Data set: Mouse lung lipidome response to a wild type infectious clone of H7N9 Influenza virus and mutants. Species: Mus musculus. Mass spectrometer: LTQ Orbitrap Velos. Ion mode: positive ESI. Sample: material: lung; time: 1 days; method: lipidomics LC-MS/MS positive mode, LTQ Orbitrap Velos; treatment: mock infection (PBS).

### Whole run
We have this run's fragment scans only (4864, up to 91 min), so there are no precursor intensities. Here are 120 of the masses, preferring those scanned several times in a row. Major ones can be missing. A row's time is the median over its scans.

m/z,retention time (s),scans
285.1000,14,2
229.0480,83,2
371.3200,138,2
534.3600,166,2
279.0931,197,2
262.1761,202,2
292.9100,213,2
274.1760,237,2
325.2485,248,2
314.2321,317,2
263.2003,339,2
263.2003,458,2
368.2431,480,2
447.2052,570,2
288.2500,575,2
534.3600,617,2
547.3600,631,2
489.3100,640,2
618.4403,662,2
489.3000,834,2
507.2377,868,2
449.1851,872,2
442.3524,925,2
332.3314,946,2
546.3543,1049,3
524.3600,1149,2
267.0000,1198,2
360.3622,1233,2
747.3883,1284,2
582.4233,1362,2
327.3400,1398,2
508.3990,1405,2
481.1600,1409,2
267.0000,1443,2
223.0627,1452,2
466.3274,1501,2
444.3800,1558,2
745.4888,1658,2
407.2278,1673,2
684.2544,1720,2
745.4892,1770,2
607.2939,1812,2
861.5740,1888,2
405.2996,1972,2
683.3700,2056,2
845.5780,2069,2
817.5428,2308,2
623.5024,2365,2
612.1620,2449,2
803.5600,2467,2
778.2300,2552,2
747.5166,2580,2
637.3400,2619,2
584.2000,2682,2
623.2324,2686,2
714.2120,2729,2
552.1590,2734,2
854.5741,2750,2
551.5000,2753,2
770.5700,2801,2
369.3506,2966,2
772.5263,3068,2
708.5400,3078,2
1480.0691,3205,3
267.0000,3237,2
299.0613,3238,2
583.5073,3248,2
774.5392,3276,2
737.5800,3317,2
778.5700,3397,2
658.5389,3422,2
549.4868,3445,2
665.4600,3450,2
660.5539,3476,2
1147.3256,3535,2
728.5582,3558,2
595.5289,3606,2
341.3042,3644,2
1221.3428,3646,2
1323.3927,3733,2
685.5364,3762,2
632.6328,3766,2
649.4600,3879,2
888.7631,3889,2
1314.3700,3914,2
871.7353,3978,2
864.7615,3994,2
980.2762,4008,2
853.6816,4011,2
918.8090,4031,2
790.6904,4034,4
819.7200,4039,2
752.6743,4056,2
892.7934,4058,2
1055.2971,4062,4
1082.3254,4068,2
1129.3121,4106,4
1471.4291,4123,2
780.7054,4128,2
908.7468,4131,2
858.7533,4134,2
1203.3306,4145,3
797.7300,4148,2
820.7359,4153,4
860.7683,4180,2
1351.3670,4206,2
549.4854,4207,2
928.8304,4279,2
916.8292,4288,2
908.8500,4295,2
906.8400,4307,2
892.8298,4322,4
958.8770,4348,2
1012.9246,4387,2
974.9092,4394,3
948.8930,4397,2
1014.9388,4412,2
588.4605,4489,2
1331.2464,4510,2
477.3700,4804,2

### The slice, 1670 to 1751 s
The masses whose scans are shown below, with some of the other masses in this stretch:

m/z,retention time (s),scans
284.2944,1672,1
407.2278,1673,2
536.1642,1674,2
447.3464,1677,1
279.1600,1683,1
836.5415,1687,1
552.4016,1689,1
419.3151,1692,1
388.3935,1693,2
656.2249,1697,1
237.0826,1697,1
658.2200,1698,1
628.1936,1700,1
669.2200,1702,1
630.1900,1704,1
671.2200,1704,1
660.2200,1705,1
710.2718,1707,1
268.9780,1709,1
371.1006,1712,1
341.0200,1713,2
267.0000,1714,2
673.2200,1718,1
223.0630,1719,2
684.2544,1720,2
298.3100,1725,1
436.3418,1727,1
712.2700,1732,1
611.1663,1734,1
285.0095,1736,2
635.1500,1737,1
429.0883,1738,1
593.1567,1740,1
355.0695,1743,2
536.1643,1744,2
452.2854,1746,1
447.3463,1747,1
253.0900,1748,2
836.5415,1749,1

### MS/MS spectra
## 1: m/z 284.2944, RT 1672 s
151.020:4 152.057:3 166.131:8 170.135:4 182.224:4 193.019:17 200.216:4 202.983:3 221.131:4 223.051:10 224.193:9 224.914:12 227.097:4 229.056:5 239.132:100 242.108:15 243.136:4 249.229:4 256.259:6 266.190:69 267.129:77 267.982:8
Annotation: Best ion formula, uncertain: C18H38NO+. Much of the strong signal is not assigned to this ion.

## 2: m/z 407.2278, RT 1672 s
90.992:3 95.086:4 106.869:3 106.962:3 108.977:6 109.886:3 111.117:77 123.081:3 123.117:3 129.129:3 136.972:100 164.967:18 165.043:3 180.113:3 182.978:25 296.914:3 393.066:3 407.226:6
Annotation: C20H39O4S2+; most likely C20H38O4S2 as [M+H]+. No structure assigned.
Structure candidates for C20H38O4S2 [M+H]+, most likely first: CCCCC(CC)COC(=O)CSSCC(=O)OCC(CC)CCCC 0.13; CC(C)CCCCCOC(=O)CSSCC(=O)OCCCCCC(C)C 0.12; octyl 2-[(2-octoxy-2-oxoethyl)disulfanyl]acetate, CCCCCCCCOC(=O)CSSCC(=O)OCCCCCCCC 0.06; other 0.69
Fragment ions: 108.977 C2H5OS2+; 111.117 C8H15+; 136.972 C3H5O2S2+; 164.967 C4H5O3S2+; 182.978 C4H7O4S2+; 407.226 precursor

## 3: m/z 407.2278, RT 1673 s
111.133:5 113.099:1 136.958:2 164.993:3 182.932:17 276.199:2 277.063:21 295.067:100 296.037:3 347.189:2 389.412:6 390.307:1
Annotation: The ion is C20H39O4S2+. This scan alone may not settle the call. Much of the strong signal is not assigned to this ion.

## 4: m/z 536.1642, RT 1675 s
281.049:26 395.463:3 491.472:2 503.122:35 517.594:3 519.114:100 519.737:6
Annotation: Likely siloxane background ion. This scan alone may not settle the call.

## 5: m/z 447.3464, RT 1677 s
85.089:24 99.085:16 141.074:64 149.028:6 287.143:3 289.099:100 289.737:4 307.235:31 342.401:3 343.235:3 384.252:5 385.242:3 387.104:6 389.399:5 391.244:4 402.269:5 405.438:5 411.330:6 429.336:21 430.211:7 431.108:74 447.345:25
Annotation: Best ion formula, uncertain: C28H47O4+. Much of the strong signal is not assigned to this ion.

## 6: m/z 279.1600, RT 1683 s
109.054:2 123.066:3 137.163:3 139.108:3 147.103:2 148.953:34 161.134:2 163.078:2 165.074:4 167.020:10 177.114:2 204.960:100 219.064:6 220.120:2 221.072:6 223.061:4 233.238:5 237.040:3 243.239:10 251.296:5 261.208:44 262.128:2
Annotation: Best ion formula, uncertain: C16H23O4+. This scan alone may not settle the call. Much of the strong signal is not assigned to this ion.

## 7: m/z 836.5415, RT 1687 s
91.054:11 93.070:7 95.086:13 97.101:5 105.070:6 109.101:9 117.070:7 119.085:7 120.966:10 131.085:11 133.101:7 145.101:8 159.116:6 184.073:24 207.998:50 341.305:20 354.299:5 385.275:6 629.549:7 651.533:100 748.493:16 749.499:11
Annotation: Level 3: PS 40:6 | C46H78NO10P | [M+H]+. Only the total of carbons and double bonds is known.
Fragment ions: 91.054 C7H7+; 93.070 C7H9+; 95.086 C7H11+; 97.101 C7H13+; 105.070 C8H9+; 109.101 C8H13+; 117.070 C9H9+; 119.085 C9H11+; 131.085 C10H11+; 133.101 C10H13+; 145.101 C11H13+; 159.116 C12H15+; 341.305 C21H41O3+; 354.299 C21H40NO3+; 385.275 C25H37O3+; 629.549 C41H73O4+; 748.493 C42H71NO8P+ loss of C4H8O2

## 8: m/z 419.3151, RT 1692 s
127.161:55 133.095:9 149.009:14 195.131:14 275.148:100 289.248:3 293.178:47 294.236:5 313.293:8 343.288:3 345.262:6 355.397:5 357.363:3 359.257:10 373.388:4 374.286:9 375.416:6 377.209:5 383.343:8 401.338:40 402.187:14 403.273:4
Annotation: Best ion formula, uncertain: C26H43O4+. This scan alone may not settle the call. Much of the strong signal is not assigned to this ion.

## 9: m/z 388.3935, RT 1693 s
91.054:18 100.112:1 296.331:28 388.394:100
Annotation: [M]+ of C27H50N: N-Benzyldimethylstearyl ammonium, CCCCCCCCCCCCCCCCCC[N+](C)(C)Cc1ccccc1, or an isomer much like it. Class: Benzene and substituted derivatives.
Structure candidates for C27H50N [M]+, most likely first: N-Benzyldimethylstearyl ammonium, CCCCCCCCCCCCCCCCCC[N+](C)(C)Cc1ccccc1 0.49; benzyl-methyl-octyl-undecylazanium, CCCCCCCCCCC[N+](C)(CCCCCCCC)Cc1ccccc1 0.05; benzyl-dimethyl-octadecan-3-ylazanium, CCCCCCCCCCCCCCCC(CC)[N+](C)(C)Cc1ccccc1 0.04; other 0.42
Fragment ions: 91.054 C7H7+; 296.331 C20H42N+ loss of C7H8; 388.394 precursor

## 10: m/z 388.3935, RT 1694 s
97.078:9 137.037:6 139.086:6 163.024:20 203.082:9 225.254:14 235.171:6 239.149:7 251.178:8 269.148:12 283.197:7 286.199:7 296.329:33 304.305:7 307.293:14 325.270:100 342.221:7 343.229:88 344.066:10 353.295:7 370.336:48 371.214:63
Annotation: Best ion formula, uncertain: C27H50N+.

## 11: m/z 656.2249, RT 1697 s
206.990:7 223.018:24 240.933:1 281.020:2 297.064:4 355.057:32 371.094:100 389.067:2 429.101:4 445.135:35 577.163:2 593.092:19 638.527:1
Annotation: Likely siloxane background ion. This scan alone may not settle the call.

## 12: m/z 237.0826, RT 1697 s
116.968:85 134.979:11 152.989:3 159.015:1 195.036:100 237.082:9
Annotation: Likely inorganic or metal-containing ion.

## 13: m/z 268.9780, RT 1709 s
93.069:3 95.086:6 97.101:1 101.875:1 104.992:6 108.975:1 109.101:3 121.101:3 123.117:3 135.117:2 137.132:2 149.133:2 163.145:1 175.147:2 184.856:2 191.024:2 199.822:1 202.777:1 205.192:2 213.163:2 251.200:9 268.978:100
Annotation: Unknown.

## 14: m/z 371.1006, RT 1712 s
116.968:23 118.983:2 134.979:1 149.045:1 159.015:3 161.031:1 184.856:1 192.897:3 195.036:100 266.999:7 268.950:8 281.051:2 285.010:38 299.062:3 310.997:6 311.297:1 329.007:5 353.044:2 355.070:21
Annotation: Likely siloxane background ion.

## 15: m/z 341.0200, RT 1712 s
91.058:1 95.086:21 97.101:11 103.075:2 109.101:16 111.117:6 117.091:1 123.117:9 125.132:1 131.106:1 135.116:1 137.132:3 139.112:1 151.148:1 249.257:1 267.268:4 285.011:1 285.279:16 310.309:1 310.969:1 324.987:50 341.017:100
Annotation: Fragments with one fitting formula: 137.132 C10H17+, 123.117 C9H15+, 111.117 C8H15+, 109.101 C8H13+, 97.101 C7H13+, 95.086 C7H11+.

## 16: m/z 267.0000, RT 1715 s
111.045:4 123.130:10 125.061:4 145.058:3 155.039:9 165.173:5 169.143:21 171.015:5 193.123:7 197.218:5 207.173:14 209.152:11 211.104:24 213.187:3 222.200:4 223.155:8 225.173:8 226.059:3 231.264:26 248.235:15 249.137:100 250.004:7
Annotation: Likely inorganic or metal-containing ion. This scan alone may not settle the call.

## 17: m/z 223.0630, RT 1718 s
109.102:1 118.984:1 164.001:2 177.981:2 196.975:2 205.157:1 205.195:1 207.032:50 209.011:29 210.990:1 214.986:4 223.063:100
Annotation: Likely siloxane background ion.

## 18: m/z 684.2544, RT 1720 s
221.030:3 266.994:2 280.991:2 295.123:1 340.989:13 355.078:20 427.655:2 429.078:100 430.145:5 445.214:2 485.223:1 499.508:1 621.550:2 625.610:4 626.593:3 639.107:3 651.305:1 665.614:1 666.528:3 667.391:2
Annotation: Likely siloxane background ion. This scan alone may not settle the call.

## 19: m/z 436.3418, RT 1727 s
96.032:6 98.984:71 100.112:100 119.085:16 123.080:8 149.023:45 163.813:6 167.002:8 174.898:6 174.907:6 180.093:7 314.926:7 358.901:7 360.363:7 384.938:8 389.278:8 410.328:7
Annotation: Fragments with one fitting formula: 119.085 C9H11+, 100.112 C6H14N+.

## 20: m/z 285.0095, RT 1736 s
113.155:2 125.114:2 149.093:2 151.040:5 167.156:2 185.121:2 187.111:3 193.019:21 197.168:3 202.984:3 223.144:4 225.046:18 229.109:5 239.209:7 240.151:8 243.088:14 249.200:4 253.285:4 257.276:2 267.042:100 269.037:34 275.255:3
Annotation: Likely inorganic or metal-containing ion. This scan alone may not settle the call.

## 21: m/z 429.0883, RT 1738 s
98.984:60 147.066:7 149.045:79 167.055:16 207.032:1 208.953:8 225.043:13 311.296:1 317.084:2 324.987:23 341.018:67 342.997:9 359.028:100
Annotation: Likely siloxane background ion.

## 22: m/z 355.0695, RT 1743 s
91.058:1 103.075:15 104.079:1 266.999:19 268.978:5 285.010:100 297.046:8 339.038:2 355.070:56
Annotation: Likely siloxane background ion.

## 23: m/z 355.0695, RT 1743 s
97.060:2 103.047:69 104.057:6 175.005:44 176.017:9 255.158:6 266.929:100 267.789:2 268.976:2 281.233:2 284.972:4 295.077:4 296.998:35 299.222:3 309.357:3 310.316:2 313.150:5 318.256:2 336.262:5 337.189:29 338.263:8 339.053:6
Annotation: Likely siloxane background ion. This scan alone may not settle the call.

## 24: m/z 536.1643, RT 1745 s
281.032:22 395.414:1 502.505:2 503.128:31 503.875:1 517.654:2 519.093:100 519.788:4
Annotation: Likely siloxane background ion. This scan alone may not settle the call.

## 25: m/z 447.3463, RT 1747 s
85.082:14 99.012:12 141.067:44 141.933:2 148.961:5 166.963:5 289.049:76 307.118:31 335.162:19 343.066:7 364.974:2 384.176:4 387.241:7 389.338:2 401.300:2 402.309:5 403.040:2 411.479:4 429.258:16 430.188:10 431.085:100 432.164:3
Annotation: Best ion formula, uncertain: C28H47O4+. This scan alone may not settle the call. Much of the strong signal is not assigned to this ion.

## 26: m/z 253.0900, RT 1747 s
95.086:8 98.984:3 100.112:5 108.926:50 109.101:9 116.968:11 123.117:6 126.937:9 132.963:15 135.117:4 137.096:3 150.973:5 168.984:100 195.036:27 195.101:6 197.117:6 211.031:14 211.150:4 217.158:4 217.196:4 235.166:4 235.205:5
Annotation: Fragments with one fitting formula: 123.117 C9H15+, 109.101 C8H13+, 95.086 C7H11+.

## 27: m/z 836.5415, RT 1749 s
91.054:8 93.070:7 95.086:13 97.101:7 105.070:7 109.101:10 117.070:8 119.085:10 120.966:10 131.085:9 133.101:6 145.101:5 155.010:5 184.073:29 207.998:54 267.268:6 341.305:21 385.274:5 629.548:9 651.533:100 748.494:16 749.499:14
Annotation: Level 3: PS 40:6 | C46H78NO10P | [M+H]+. Only the total of carbons and double bonds is known.
Fragment ions: 91.054 C7H7+; 93.070 C7H9+; 95.086 C7H11+; 97.101 C7H13+; 105.070 C8H9+; 109.101 C8H13+; 117.070 C9H9+; 119.085 C9H11+; 131.085 C10H11+; 133.101 C10H13+; 145.101 C11H13+; 155.010 C3H8O5P+; 267.268 C18H35O+; 341.305 C21H41O3+; 385.274 C25H37O3+; 629.548 C41H73O4+; 748.494 C42H71NO8P+ loss of C4H8O2

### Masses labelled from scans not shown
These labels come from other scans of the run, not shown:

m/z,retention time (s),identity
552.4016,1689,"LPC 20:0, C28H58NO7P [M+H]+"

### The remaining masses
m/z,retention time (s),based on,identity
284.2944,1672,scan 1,tentatively C18H38NO+ (the spectrum may be mixed)
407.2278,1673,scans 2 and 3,probably C20H38O4S2 [M+H]+
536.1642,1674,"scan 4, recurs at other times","probably a siloxane background ion (perhaps background, or a peak's tail)"
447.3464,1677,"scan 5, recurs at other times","tentatively C28H47O4+ (the spectrum may be mixed) (perhaps background, or a peak's tail)"
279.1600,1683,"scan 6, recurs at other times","tentatively C16H23O4+ (the spectrum may be mixed) (perhaps background, or a peak's tail)"
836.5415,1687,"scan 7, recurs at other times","PS 40:6, C46H78NO10P [M+H]+ (perhaps background, or a peak's tail)"
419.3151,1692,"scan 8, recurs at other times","tentatively C26H43O4+ (the spectrum may be mixed) (perhaps background, or a peak's tail)"
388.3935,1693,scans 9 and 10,"N-Benzyldimethylstearyl ammonium or an isomer, C27H50N [M]+, usually a lab contaminant"
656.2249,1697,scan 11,probably a siloxane background ion
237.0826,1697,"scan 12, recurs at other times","probably an inorganic or metal-containing ion (perhaps background, or a peak's tail)"
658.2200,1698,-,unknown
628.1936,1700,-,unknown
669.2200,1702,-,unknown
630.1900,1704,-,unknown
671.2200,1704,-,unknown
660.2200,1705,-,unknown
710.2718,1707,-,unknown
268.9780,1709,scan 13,unknown
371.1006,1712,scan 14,probably a siloxane background ion
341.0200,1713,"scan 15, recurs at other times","unknown (perhaps background, or a peak's tail)"
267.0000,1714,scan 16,probably an inorganic or metal-containing ion
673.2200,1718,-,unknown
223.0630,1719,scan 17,probably a siloxane background ion
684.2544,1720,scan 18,probably a siloxane background ion
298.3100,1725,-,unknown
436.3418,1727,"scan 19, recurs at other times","unknown (perhaps background, or a peak's tail)"
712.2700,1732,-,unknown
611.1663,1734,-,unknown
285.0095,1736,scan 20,probably an inorganic or metal-containing ion
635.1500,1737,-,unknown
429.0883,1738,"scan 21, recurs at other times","probably a siloxane background ion (perhaps background, or a peak's tail)"
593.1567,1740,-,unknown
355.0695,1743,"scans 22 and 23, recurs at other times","probably a siloxane background ion (perhaps background, or a peak's tail)"
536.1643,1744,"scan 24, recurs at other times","probably a siloxane background ion (perhaps background, or a peak's tail)"
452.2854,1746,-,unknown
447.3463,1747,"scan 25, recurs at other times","tentatively C28H47O4+ (the spectrum may be mixed) (perhaps background, or a peak's tail)"
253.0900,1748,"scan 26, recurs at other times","unknown (perhaps background, or a peak's tail)"
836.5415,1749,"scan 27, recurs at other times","PS 40:6, C46H78NO10P [M+H]+ (perhaps background, or a peak's tail)"